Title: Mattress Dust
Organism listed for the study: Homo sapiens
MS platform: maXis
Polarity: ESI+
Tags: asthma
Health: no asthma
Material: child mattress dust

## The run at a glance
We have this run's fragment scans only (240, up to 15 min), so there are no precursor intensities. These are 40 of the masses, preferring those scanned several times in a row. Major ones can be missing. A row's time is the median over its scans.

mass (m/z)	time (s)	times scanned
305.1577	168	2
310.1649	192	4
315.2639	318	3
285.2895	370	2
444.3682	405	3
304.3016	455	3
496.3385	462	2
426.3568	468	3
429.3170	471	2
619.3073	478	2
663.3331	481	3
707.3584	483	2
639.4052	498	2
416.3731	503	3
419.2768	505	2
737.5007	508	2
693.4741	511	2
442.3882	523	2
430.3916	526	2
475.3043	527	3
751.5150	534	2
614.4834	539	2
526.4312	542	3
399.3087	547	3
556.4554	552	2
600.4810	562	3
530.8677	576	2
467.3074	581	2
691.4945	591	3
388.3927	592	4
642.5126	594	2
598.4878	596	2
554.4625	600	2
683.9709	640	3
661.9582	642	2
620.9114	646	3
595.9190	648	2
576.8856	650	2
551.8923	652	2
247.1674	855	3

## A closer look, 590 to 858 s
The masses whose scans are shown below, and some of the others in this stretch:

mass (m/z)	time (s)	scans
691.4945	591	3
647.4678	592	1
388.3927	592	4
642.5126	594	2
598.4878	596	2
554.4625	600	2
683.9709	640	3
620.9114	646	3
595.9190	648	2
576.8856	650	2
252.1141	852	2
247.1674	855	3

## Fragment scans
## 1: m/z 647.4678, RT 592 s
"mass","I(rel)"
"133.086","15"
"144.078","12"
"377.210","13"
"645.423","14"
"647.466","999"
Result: Ion formula probably C33H68NaO10+. This scan alone may not settle the call.
Chance of each structure for C33H68O10 [M+Na]+: 0.15 CCCCCCCCCCCCCCCOCCOCCOCCOCCOCCOCCOCCOCCOCCO; 0.06 CCCCCCCCCCCCOCC(C)OCC(C)OCC(C)OCCOCCOCCOCCOCCOCCO; 0.05 CCCCCCCCCCCCCOCCOCCOCCOCCOCCOCCOCCOCCOCCOCC; 0.74 something else
Peaks: 377.210: C16H34NaO8+; 647.466: precursor

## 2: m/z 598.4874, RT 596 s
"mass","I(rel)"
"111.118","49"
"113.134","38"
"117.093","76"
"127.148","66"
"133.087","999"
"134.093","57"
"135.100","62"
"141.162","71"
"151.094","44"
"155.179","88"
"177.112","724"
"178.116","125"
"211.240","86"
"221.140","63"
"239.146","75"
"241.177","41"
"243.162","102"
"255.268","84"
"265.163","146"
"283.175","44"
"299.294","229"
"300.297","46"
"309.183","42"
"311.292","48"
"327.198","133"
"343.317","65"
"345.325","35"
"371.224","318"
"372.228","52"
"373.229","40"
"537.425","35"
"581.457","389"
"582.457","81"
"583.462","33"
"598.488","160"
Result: Tentatively CCCCCCCCCCCCCCCOCCOCCOCCOCCOCCOCCOCCOCCO or a related isomer (C31H64O9, [M+NH4]+).
Chance of each structure for C31H64O9 [M+NH4]+: 0.41 CCCCCCCCCCCCCCCOCCOCCOCCOCCOCCOCCOCCOCCO; 0.59 something else
Peaks: 111.118: C8H15+; 127.148: C9H19+; 135.100: C6H15O3+; 155.179: C11H23+; 211.240: C15H31+; 239.146: C17H19O+; 241.177: C14H25O3+; 255.268: C17H35O+; 265.163: C12H25O6+; 283.175: C12H27O7+; 299.294: C19H39O2+; 311.292: C20H39O2+; 371.224: C16H35O9+; 581.457: C31H65O9+ loss of NH3; 582.457: C30H64NO9+ loss of CH4; 598.488: precursor

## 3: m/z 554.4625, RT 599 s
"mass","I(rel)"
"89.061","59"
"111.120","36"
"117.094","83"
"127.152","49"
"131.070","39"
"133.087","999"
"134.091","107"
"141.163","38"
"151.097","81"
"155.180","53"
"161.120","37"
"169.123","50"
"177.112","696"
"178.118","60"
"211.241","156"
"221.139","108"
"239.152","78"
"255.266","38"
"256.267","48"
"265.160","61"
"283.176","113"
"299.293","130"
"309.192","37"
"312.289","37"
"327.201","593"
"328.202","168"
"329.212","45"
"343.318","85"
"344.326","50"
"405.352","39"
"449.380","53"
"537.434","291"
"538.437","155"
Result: Tentatively CCCCCCCCCCCCCCCOCCOCCOCCOCCOCCOCCOCCO or a related isomer (C29H60O8, [M+NH4]+).
Peaks: 151.097: C6H15O4+; 155.180: C11H23+; 169.123: C10H17O2+; 211.241: C15H31+; 283.176: C12H27O7+; 299.293: C19H39O2+; 327.201: C14H31O8+; 449.380: C25H53O6+; 537.434: C29H61O8+ loss of NH3; 538.437: C28H60NO8+ loss of CH4

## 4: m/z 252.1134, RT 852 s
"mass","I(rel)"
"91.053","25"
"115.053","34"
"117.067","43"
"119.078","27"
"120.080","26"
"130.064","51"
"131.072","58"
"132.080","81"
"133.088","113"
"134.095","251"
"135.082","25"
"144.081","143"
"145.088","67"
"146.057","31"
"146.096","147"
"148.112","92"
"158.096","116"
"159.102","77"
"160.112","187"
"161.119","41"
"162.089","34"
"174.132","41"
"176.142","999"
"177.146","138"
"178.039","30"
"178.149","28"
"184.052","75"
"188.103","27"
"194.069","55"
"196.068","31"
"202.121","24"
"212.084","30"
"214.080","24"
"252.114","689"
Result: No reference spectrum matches. Ranked ion formulas (unconfirmed): C14H19ClNO+, score 0.11.

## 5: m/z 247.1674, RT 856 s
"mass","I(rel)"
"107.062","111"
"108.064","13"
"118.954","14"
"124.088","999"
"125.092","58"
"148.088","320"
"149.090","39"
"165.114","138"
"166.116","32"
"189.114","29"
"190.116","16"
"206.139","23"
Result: Ion formula probably C12H19N6+.
Peaks: 124.088: C6H10N3+; 148.088: C8H10N3+ loss of C4H9N3; 165.114: C8H13N4+ loss of C4H6N2

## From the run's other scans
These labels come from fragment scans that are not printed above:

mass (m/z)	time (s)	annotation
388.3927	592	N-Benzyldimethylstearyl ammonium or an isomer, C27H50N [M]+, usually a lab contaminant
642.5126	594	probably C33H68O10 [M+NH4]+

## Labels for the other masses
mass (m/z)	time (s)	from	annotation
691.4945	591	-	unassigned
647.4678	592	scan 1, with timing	probably [M+Na]+ of the molecule that gives 642.5126 (C33H68O10)
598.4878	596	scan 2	tentatively CCCCCCCCCCCCCCCOCCOCCOCCOCCOCCOCCOCCOCCO or an isomer, C31H64O9 [M+NH4]+, usually a lab contaminant
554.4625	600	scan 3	tentatively CCCCCCCCCCCCCCCOCCOCCOCCOCCOCCOCCOCCO or an isomer, C29H60O8 [M+NH4]+, usually a lab contaminant
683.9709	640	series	likely a PEG-type polymer or detergent, one of a series with steps of C2H4O
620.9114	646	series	likely a PEG-type polymer or detergent, one of a series with steps of C2H4O
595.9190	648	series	likely a PEG-type polymer or detergent, one of a series with steps of C2H4O
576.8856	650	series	likely a PEG-type polymer or detergent, one of a series with steps of C2H4O
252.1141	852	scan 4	unassigned
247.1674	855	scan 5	tentatively C12H19N6+

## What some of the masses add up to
- At 594 s, 2 masses probably come from one molecule, C33H68O10: 642.5126 [M+NH4]+ and 647.4678 [M+Na]+.